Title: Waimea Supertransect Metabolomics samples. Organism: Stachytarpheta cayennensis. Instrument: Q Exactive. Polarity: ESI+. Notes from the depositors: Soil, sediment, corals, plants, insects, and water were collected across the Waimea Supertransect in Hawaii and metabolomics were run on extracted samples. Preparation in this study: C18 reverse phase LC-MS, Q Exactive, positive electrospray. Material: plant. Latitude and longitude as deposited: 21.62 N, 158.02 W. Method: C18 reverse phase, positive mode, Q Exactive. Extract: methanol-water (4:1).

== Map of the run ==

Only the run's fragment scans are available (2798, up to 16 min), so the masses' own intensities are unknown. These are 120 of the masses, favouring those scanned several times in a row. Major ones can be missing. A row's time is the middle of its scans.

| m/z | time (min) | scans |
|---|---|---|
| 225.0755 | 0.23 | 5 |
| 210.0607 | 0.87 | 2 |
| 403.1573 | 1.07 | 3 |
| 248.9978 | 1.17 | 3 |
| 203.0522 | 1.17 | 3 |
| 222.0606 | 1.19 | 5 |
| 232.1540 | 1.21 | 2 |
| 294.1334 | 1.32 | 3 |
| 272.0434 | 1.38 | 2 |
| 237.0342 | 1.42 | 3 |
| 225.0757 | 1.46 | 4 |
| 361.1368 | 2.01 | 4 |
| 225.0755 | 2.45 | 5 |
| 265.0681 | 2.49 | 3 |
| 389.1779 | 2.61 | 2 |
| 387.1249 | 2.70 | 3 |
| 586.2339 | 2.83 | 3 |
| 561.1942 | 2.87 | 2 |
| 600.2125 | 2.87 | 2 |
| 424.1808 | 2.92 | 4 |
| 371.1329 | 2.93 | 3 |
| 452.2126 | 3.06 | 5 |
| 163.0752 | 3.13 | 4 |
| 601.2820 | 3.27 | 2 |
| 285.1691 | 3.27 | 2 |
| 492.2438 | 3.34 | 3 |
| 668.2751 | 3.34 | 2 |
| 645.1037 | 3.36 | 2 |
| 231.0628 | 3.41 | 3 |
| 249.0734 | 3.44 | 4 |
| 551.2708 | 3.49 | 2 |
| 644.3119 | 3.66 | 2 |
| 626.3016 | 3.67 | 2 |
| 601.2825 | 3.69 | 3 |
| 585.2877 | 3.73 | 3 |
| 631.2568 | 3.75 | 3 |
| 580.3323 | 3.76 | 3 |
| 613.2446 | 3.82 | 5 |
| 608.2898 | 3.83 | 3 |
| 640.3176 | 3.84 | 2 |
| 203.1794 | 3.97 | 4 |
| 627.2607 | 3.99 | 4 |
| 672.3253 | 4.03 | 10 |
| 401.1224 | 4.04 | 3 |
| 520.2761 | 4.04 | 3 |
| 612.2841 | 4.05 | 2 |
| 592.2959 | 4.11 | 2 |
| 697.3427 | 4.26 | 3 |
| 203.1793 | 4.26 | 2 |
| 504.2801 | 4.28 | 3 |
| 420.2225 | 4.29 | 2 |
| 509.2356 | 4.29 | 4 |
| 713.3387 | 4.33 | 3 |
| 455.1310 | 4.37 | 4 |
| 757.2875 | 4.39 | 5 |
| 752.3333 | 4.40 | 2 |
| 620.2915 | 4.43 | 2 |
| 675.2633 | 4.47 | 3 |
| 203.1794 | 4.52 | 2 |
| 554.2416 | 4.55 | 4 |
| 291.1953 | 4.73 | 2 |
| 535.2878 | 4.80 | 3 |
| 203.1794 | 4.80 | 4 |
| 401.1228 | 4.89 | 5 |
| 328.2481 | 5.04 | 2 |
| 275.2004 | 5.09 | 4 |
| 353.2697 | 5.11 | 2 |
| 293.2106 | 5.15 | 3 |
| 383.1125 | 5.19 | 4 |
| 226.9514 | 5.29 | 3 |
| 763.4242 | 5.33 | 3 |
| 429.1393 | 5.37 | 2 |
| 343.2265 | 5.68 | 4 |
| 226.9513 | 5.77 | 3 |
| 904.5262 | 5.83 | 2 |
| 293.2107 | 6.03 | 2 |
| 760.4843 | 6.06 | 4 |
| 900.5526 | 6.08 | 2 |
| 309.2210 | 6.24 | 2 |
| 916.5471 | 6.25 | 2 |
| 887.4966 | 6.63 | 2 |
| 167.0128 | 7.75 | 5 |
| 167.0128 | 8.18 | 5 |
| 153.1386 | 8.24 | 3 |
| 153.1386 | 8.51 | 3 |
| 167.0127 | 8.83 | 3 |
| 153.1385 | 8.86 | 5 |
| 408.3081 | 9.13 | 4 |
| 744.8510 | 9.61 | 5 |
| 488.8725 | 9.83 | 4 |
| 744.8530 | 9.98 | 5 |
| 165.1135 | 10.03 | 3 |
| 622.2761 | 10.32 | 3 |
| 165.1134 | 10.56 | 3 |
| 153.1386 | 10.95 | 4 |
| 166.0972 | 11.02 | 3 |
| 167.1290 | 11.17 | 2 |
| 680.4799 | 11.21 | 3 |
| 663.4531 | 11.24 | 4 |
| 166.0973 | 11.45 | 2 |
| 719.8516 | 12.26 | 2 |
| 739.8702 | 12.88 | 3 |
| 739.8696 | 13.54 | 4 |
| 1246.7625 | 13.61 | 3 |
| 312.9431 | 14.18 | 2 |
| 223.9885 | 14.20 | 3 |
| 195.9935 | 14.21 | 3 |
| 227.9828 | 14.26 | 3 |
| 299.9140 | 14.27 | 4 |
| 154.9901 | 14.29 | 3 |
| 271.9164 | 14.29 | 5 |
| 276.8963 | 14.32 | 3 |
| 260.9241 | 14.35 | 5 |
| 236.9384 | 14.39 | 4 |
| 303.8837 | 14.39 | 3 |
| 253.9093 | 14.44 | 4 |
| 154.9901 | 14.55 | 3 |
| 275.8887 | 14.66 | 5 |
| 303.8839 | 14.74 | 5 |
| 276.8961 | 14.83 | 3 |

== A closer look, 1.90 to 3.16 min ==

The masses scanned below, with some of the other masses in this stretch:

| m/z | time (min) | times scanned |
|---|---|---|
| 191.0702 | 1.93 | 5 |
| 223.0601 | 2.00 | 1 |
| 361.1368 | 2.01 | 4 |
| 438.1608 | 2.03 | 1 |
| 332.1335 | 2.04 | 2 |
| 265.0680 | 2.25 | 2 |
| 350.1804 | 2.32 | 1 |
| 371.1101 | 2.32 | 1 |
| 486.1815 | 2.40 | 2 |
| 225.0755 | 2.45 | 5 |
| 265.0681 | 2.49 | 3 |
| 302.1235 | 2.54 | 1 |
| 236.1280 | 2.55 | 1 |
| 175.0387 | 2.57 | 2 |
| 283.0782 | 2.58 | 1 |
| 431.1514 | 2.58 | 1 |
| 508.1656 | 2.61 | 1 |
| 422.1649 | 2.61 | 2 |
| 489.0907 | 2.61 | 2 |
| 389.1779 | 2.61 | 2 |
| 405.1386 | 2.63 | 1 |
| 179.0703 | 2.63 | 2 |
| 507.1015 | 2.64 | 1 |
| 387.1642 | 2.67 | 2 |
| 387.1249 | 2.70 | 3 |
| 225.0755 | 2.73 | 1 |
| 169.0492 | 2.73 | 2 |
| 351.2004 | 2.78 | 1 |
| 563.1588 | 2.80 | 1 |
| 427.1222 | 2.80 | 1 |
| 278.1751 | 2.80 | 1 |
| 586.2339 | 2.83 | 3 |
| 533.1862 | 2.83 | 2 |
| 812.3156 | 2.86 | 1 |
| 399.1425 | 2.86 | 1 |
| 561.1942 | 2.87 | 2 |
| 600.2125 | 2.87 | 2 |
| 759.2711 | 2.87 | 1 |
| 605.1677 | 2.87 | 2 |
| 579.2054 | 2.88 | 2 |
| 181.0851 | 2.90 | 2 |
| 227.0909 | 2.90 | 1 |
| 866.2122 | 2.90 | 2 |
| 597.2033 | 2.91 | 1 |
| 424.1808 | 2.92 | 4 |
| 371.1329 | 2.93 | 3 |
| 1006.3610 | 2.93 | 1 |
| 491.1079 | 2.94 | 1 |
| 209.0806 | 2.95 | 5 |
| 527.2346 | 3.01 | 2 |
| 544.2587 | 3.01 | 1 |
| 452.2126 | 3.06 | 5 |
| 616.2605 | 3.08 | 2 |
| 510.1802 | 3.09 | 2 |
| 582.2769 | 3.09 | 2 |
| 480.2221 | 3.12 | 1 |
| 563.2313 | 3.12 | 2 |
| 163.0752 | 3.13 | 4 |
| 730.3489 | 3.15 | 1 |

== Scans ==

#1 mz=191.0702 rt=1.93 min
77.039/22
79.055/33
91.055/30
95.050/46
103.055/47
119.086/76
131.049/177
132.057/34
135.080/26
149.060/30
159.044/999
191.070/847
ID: Ion formula C11H11O3+; adduct and structure open. (p = 1.00).
Peak formulas, by exact mass: 191.070 = C11H11O3+ precursor; 159.044 = C10H7O2+; 131.049 = C9H7O+; 119.086 = C9H11+; 103.055 = C8H7+; 95.050 = C6H7O+

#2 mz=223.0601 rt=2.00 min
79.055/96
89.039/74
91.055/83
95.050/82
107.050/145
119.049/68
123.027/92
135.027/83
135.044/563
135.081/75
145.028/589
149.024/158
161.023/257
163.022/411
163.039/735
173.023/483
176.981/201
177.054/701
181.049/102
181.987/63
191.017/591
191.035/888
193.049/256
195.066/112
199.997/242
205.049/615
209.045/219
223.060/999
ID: Ion formula C11H11O5+; adduct and structure open. (p = 1.00).
Peak formulas, by exact mass: 223.060 = C11H11O5+ precursor; 209.045 = C10H9O5+; 205.049 = C11H9O4+; 195.066 = C10H11O4+; 193.049 = C10H9O4+; 191.035 = C10H7O4+; 181.049 = C9H9O4+; 177.054 = C10H9O3+; 163.039 = C9H7O3+; 161.023 = C9H5O3+; 149.024 = C8H5O3+; 145.028 = C9H5O2+; 135.081 = C9H11O+; 135.044 = C8H7O2+; 119.049 = C8H7O+; 107.050 = C7H7O+; 95.050 = C6H7O+; 91.055 = C7H7+; 89.039 = C7H5+; 79.055 = C6H7+

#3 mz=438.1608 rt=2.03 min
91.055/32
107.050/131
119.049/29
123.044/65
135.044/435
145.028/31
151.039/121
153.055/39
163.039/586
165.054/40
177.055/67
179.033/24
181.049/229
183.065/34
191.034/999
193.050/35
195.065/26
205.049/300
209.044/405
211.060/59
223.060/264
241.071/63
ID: Ion formula C17H28NO12+; adduct and structure open. (p = 1.00). Class: Prenol lipids.
Peak formulas, by exact mass: 241.071 = C11H13O6+; 223.060 = C11H11O5+; 211.060 = C10H11O5+; 209.044 = C10H9O5+; 205.049 = C11H9O4+; 191.034 = C10H7O4+; 181.049 = C9H9O4+; 177.055 = C10H9O3+; 163.039 = C9H7O3+; 151.039 = C8H7O3+; 135.044 = C8H7O2+; 123.044 = C7H7O2+; 107.050 = C7H7O+

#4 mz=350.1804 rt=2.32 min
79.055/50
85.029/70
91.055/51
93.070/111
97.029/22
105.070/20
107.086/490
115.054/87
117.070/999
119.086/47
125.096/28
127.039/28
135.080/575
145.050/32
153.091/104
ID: Likely formula C15H24O8 ([M+NH4]+, ion C15H28NO8+). (p = 0.99).
Peak formulas, by exact mass: 153.091 = C9H13O2+; 135.080 = C9H11O+; 119.086 = C9H11+; 117.070 = C9H9+; 115.054 = C9H7+; 107.086 = C8H11+; 93.070 = C7H9+; 91.055 = C7H7+; 85.029 = C4H5O2+; 79.055 = C6H7+

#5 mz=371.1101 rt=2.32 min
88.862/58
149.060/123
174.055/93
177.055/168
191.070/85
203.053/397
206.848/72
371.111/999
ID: Appears at about the same time as scan 4, and the two masses fit one molecule, C15H24O8, as [M+NH4]+ there and [M+K]+ here. That would make the ion C15H24KO8+.

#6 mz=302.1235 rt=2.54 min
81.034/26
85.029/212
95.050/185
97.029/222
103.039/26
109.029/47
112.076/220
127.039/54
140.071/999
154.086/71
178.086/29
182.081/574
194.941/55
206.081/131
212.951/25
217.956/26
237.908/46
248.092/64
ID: Likely formula C13H19NO7 ([M+H]+, ion C13H20NO7+). (p = 0.94).
Peak formulas, by exact mass: 248.092 = C13H14NO4+; 206.081 = C11H12NO3+; 182.081 = C9H12NO3+; 154.086 = C8H12NO2+; 140.071 = C7H10NO2+; 127.039 = C6H7O3+; 112.076 = C6H10NO+; 109.029 = C6H5O2+; 97.029 = C5H5O2+; 95.050 = C6H7O+; 85.029 = C4H5O2+
Possible structures for C13H19NO7 [M+H]+ (probability): CCC1=C(C)C(=O)N(C2OC(CO)C(O)C(O)C2O)C1=O 0.18; something else 0.82

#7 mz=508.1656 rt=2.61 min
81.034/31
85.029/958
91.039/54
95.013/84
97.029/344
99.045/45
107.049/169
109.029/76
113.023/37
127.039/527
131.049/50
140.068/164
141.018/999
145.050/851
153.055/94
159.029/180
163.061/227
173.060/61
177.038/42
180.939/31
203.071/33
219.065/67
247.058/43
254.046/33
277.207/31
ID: Likely formula C20H26O14 ([M+NH4]+, ion C20H30NO14+). (p = 0.99). Class: Organooxygen compounds.
Peak formulas, by exact mass: 173.060 = C11H9O2+; 163.061 = C6H11O5+; 159.029 = C6H7O5+; 153.055 = C8H9O3+; 145.050 = C6H9O4+; 141.018 = C6H5O4+; 131.049 = C9H7O+; 127.039 = C6H7O3+; 109.029 = C6H5O2+; 107.049 = C7H7O+; 99.045 = C5H7O2+; 97.029 = C5H5O2+; 95.013 = C5H3O2+; 91.039 = C3H7O3+; 85.029 = C4H5O2+

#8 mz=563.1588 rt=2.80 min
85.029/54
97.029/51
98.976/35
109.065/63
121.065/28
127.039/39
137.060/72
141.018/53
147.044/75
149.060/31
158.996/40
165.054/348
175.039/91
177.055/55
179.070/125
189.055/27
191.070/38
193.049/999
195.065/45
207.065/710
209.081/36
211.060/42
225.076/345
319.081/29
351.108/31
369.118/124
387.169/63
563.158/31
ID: Ion formula C23H31O16+; adduct and structure open. (p = 0.98).
Peak formulas, by exact mass: 563.158 = C23H31O16+ precursor; 369.118 = C17H21O9+; 225.076 = C11H13O5+; 211.060 = C10H11O5+; 207.065 = C11H11O4+; 195.065 = C10H11O4+; 193.049 = C10H9O4+; 179.070 = C10H11O3+; 177.055 = C10H9O3+; 175.039 = C10H7O3+; 165.054 = C9H9O3+; 147.044 = C9H7O2+; 141.018 = C6H5O4+; 137.060 = C8H9O2+; 109.065 = C7H9O+; 97.029 = C5H5O2+; 85.029 = C4H5O2+

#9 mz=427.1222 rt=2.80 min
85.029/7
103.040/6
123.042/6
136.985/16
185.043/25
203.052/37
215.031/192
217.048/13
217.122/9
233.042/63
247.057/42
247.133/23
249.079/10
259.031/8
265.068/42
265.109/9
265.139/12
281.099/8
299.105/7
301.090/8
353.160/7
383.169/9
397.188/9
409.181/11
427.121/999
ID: C17H24O11, [M+Na]+: Theviridoside or an isomer (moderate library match). COC(=O)C1=COC(OC2OC(CO)C(O)C(O)C2O)C2C(CO)=CCC12O. Class: Prenol lipids.
Peak formulas, by exact mass: 427.121 = C17H24NaO11+ precursor; 265.068 = C11H14NaO6+; 233.042 = C10H10NaO5+; 215.031 = C10H8NaO4+; 185.043 = C6H10NaO5+

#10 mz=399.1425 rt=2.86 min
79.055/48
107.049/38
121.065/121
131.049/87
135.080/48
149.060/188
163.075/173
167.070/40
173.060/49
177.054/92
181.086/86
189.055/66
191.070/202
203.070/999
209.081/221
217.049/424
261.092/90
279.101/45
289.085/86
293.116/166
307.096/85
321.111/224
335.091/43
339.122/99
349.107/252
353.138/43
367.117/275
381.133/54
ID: Tentative composition C22H23O7+. (p = 0.78).
Peak formulas, by exact mass: 381.133 = C22H21O6+; 367.117 = C21H19O6+; 353.138 = C21H21O5+; 349.107 = C21H17O5+; 339.122 = C20H19O5+; 335.091 = C20H15O5+; 289.085 = C19H13O3+; 261.092 = C18H13O2+; 217.049 = C12H9O4+; 209.081 = C11H13O4+; 203.070 = C12H11O3+; 191.070 = C11H11O3+; 189.055 = C11H9O3+; 181.086 = C10H13O3+; 177.054 = C10H9O3+; 173.060 = C11H9O2+; 167.070 = C9H11O3+; 163.075 = C10H11O2+; 149.060 = C9H9O2+; 135.080 = C9H11O+; 131.049 = C9H7O+; 121.065 = C8H9O+; 79.055 = C6H7+

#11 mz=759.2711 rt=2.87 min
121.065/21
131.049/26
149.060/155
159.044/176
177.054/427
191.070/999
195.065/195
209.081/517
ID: Candidate ion formulas, none certain: C34H47O19+, score 0.72. Top candidate: [M+H]+ of C34H46O19. Assuming C34H47O19+: assigned ions: 209.081 C11H13O4+, 195.065 C10H11O4+, 191.070 C11H11O3+, 177.054 C10H9O3+, 159.044 C10H7O2+, 149.060 C9H9O2+.

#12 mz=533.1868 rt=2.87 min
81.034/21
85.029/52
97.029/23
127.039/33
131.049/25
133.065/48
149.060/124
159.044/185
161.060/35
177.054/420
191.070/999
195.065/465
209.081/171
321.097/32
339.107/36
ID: Ion formula C23H33O14+; adduct and structure open. (p = 1.00). Class: Prenol lipids.
Peak formulas, by exact mass: 209.081 = C11H13O4+; 195.065 = C10H11O4+; 191.070 = C11H11O3+; 177.054 = C10H9O3+; 159.044 = C10H7O2+; 149.060 = C9H9O2+; 133.065 = C9H9O+; 85.029 = C4H5O2+
Possible structures (probability): COC(=O)C1=COC(OC2OC(COC3OC(CO)C(O)C(O)C3O)C(O)C(O)C2O)C2C1C=CC2(C)O as [M+H-H2O]+ (in silico) 0.05; COC(=O)C1=COC(OC2OC(CO)C(O)C(O)C2O)C2C1C=CC2(C)OC1OC(CO)C(O)C(O)C1O as [M+H-H2O]+ (in silico) 0.04; COC(=O)C1=COC(OC2OC(COC(C)=O)C(O)C(O)C2O)C2C1C(OC(C)=O)CC2(C)OC(C)=O as [M+H]+ 0.03; something else 0.88

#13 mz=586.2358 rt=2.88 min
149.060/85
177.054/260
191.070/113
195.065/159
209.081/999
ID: Likely formula C23H36O16 ([M+NH4]+, ion C23H40NO16+). (p = 0.99). Class: Prenol lipids.
Peak formulas, by exact mass: 209.081 = C11H13O4+; 195.065 = C10H11O4+; 191.070 = C11H11O3+; 177.054 = C10H9O3+; 149.060 = C9H9O2+
Possible structures for C23H36O16 [M+NH4]+ (probability): COC(=O)C1=COC(OC2OC(COC3OC(CO)C(O)C(O)C3O)C(O)C(O)C2O)C2C(C)(O)CCC12O 0.12; COC(=O)C1=COC(OC2OC(COC3OC(CO)C(O)C(O)C3O)C(O)C(O)C2O)C2C(C)C(O)CC12O 0.06; something else 0.82

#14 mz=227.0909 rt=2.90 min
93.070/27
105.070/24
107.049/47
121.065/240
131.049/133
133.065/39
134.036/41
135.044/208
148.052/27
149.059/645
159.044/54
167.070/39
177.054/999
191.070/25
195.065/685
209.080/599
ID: Likely formula C11H14O5 ([M+H]+, ion C11H15O5+). (p = 0.99). Class: Prenol lipids.
Peak formulas, by exact mass: 209.080 = C11H13O4+; 195.065 = C10H11O4+; 177.054 = C10H9O3+; 159.044 = C10H7O2+; 149.059 = C9H9O2+; 135.044 = C8H7O2+; 131.049 = C9H7O+; 121.065 = C8H9O+; 107.049 = C7H7O+

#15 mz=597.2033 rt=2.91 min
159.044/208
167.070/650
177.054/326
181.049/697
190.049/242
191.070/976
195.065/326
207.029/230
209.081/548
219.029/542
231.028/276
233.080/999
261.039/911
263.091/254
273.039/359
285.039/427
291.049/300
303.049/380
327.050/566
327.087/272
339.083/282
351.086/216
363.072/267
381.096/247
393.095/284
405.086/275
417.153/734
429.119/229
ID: Ion C32H32F3N2O4S+; neutral C32H31F3N2O4S, RDBE 17; structure open.
Peak formulas, by exact mass: 405.086 = C23H12F3N2O2+; 291.049 = C15H12FO3S+; 159.044 = C10H7O2+

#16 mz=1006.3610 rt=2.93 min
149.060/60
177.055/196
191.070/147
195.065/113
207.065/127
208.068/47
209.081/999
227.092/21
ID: Tentative composition C40H64NO28+. Another ion of the same compound would help confirm this. (p = 0.53).
Peak formulas, by exact mass: 209.081 = C11H13O4+; 207.065 = C11H11O4+; 195.065 = C10H11O4+; 191.070 = C11H11O3+; 177.055 = C10H9O3+; 149.060 = C9H9O2+

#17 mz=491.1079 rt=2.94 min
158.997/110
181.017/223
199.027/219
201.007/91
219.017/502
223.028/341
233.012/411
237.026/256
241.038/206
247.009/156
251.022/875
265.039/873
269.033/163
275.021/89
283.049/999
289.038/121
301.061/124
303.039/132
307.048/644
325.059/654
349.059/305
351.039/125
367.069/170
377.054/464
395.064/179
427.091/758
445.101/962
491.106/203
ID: Likely metal adduct ion. (p = 0.52)

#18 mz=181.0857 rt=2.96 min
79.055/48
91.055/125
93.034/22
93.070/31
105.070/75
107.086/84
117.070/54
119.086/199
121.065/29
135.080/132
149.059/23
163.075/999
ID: Ion formula C10H13O3+; adduct and structure open. (p = 1.00).
Peak formulas, by exact mass: 163.075 = C10H11O2+; 135.080 = C9H11O+; 119.086 = C9H11+; 117.070 = C9H9+; 107.086 = C8H11+; 105.070 = C8H9+; 91.055 = C7H7+; 79.055 = C6H7+

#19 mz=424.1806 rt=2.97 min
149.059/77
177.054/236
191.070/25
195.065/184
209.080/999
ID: Likely formula C17H26O11 ([M+NH4]+, ion C17H30NO11+). (p = 0.99). Class: Prenol lipids.
Peak formulas, by exact mass: 209.080 = C11H13O4+; 195.065 = C10H11O4+; 177.054 = C10H9O3+; 149.059 = C9H9O2+
Possible structures for C17H26O11 [M+NH4]+ (probability): Ipolamiide, COC(=O)C1=COC(OC2OC(CO)C(O)C(O)C2O)C2C(C)(O)CCC12O 0.29; 5,9-epi-penstemoside, COC(=O)C1=COC(OC2OC(CO)C(O)C(O)C2O)C2C(C)CC(O)C12O 0.06; Shanzhiside methyl ester, COC(=O)C1=COC(OC2OC(CO)C(O)C(O)C2O)C2C1C(O)CC2(C)O 0.06; something else 0.59

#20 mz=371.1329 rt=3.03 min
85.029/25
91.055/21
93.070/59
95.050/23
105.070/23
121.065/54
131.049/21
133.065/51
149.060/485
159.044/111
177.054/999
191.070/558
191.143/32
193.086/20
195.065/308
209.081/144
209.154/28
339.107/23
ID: Elutes with scan 19, and together they fit one molecule, C17H26O11, as [M+NH4]+ there and [M+H-2H2O]+ here. That would make the ion C17H23O9+.
Peak formulas, by exact mass: 339.107 = C16H19O8+; 209.081 = C11H13O4+; 195.065 = C10H11O4+; 191.070 = C11H11O3+; 177.054 = C10H9O3+; 159.044 = C10H7O2+; 149.060 = C9H9O2+; 133.065 = C9H9O+; 131.049 = C9H7O+; 121.065 = C8H9O+; 91.055 = C7H7+

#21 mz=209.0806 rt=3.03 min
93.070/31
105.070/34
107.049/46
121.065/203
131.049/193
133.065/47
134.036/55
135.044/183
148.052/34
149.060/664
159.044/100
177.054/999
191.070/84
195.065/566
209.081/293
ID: Ion formula C11H13O4+; adduct and structure open. (p = 1.00).
Peak formulas, by exact mass: 209.081 = C11H13O4+ precursor; 195.065 = C10H11O4+; 191.070 = C11H11O3+; 177.054 = C10H9O3+; 159.044 = C10H7O2+; 149.060 = C9H9O2+; 135.044 = C8H7O2+; 133.065 = C9H9O+; 131.049 = C9H7O+; 121.065 = C8H9O+; 107.049 = C7H7O+

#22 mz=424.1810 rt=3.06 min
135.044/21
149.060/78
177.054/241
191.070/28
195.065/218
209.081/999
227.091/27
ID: Likely formula C17H26O11 ([M+NH4]+, ion C17H30NO11+). (p = 0.99). Class: Prenol lipids.
Peak formulas, by exact mass: 209.081 = C11H13O4+; 195.065 = C10H11O4+; 177.054 = C10H9O3+; 149.060 = C9H9O2+
Possible structures for C17H26O11 [M+NH4]+ (probability): Ipolamiide, COC(=O)C1=COC(OC2OC(CO)C(O)C(O)C2O)C2C(C)(O)CCC12O 0.29; 5,9-epi-penstemoside, COC(=O)C1=COC(OC2OC(CO)C(O)C(O)C2O)C2C(C)CC(O)C12O 0.06; Shanzhiside methyl ester, COC(=O)C1=COC(OC2OC(CO)C(O)C(O)C2O)C2C1C(O)CC2(C)O 0.06; something else 0.59

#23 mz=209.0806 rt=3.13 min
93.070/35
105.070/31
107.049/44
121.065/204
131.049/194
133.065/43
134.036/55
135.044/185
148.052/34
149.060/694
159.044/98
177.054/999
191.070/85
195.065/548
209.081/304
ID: Ion formula C11H13O4+; adduct and structure open. Possibly formed in the source. (p = 1.00).
Peak formulas, by exact mass: 209.081 = C11H13O4+ precursor; 195.065 = C10H11O4+; 191.070 = C11H11O3+; 177.054 = C10H9O3+; 159.044 = C10H7O2+; 149.060 = C9H9O2+; 135.044 = C8H7O2+; 133.065 = C9H9O+; 131.049 = C9H7O+; 121.065 = C8H9O+; 107.049 = C7H7O+

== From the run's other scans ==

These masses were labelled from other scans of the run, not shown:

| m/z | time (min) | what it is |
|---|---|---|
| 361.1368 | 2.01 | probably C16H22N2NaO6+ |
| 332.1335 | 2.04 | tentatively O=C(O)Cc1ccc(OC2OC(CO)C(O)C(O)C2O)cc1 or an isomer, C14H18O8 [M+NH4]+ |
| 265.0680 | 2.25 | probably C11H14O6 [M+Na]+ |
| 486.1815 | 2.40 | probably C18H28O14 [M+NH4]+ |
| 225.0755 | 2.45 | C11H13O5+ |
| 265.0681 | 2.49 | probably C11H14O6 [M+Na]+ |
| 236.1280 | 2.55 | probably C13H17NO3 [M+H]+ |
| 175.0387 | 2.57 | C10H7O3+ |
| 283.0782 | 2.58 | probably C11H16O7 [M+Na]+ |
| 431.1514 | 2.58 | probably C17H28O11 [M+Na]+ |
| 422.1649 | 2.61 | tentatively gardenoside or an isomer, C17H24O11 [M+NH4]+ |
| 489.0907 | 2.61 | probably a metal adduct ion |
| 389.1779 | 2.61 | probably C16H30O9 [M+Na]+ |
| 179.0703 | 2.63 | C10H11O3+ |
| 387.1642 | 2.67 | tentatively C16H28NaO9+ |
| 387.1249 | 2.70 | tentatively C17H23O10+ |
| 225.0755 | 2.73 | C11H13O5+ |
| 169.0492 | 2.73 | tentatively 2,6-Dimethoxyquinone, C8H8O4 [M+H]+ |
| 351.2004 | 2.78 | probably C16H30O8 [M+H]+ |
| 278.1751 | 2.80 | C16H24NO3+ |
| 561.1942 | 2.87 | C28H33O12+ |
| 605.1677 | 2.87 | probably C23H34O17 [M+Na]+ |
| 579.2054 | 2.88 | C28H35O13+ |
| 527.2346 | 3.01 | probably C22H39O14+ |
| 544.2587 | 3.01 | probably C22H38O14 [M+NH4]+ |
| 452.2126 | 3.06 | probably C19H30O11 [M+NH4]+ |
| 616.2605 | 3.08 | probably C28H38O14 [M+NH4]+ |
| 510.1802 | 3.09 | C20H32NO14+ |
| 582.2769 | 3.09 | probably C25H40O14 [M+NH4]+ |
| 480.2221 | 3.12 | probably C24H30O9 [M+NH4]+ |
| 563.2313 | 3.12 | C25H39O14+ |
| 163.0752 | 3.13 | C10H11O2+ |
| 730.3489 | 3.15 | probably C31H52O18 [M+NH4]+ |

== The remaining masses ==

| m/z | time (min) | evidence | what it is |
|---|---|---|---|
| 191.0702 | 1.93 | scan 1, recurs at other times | C11H11O3+ (perhaps background, or a peak's tail) |
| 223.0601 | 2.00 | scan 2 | C11H11O5+ |
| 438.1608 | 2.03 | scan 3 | C17H28NO12+ |
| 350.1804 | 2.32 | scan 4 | probably C15H24O8 [M+NH4]+ |
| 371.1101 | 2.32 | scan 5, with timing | probably [M+K]+ of the molecule that gives 350.1804 (C15H24O8) |
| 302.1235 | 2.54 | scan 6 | probably C13H19NO7 [M+H]+ |
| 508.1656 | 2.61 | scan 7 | probably C20H26O14 [M+NH4]+ |
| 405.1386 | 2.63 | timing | probably [M+H]+ of the molecule that gives 422.1649 (tentatively gardenoside or an isomer) |
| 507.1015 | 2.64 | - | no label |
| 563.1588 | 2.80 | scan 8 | C23H31O16+ |
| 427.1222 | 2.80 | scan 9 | tentatively Theviridoside or an isomer, C17H24O11 [M+Na]+ |
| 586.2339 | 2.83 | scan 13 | probably C23H36O16 [M+NH4]+ |
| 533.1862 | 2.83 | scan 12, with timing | probably [M+H-2H2O]+ of the molecule that gives 586.2339 (C23H36O16) |
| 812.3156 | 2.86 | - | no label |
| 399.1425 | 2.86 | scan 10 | tentatively C22H23O7+ |
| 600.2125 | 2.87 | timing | probably [M+NH4]+ of the molecule that gives 605.1677 (C23H34O17) |
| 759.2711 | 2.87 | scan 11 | no label |
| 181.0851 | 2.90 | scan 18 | C10H13O3+ |
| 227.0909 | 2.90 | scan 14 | probably C11H14O5 [M+H]+ |
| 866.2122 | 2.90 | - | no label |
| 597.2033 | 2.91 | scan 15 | C32H32F3N2O4S+ |
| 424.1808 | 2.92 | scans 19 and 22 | probably C17H26O11 [M+NH4]+ |
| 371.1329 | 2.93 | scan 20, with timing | probably [M+H-2H2O]+ of the molecule that gives 424.1808 (C17H26O11) |
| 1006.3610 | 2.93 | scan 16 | tentatively C40H64NO28+ |
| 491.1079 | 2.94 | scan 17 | probably a metal adduct ion |
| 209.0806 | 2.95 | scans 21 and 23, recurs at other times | C11H13O4+ (perhaps background, or a peak's tail) |

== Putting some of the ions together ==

- At 2.32 min, 2 masses probably come from one molecule, C15H24O8: 350.1804 [M+NH4]+ and 371.1101 [M+K]+.
- At 2.61 min, 2 masses probably come from one molecule, tentatively gardenoside or an isomer (C17H24O11): 422.1649 [M+NH4]+ and 405.1386 [M+H]+.
- At 2.83 min, 2 masses probably come from one molecule, C23H36O16: 586.2339 [M+NH4]+ and 533.1862 [M+H-2H2O]+.
- At 2.87 min, 2 masses probably come from one molecule, C23H34O17: 605.1677 [M+Na]+ and 600.2125 [M+NH4]+.
- At 2.92 min, 2 masses probably come from one molecule, C17H26O11: 424.1808 [M+NH4]+ and 371.1329 [M+H-2H2O]+.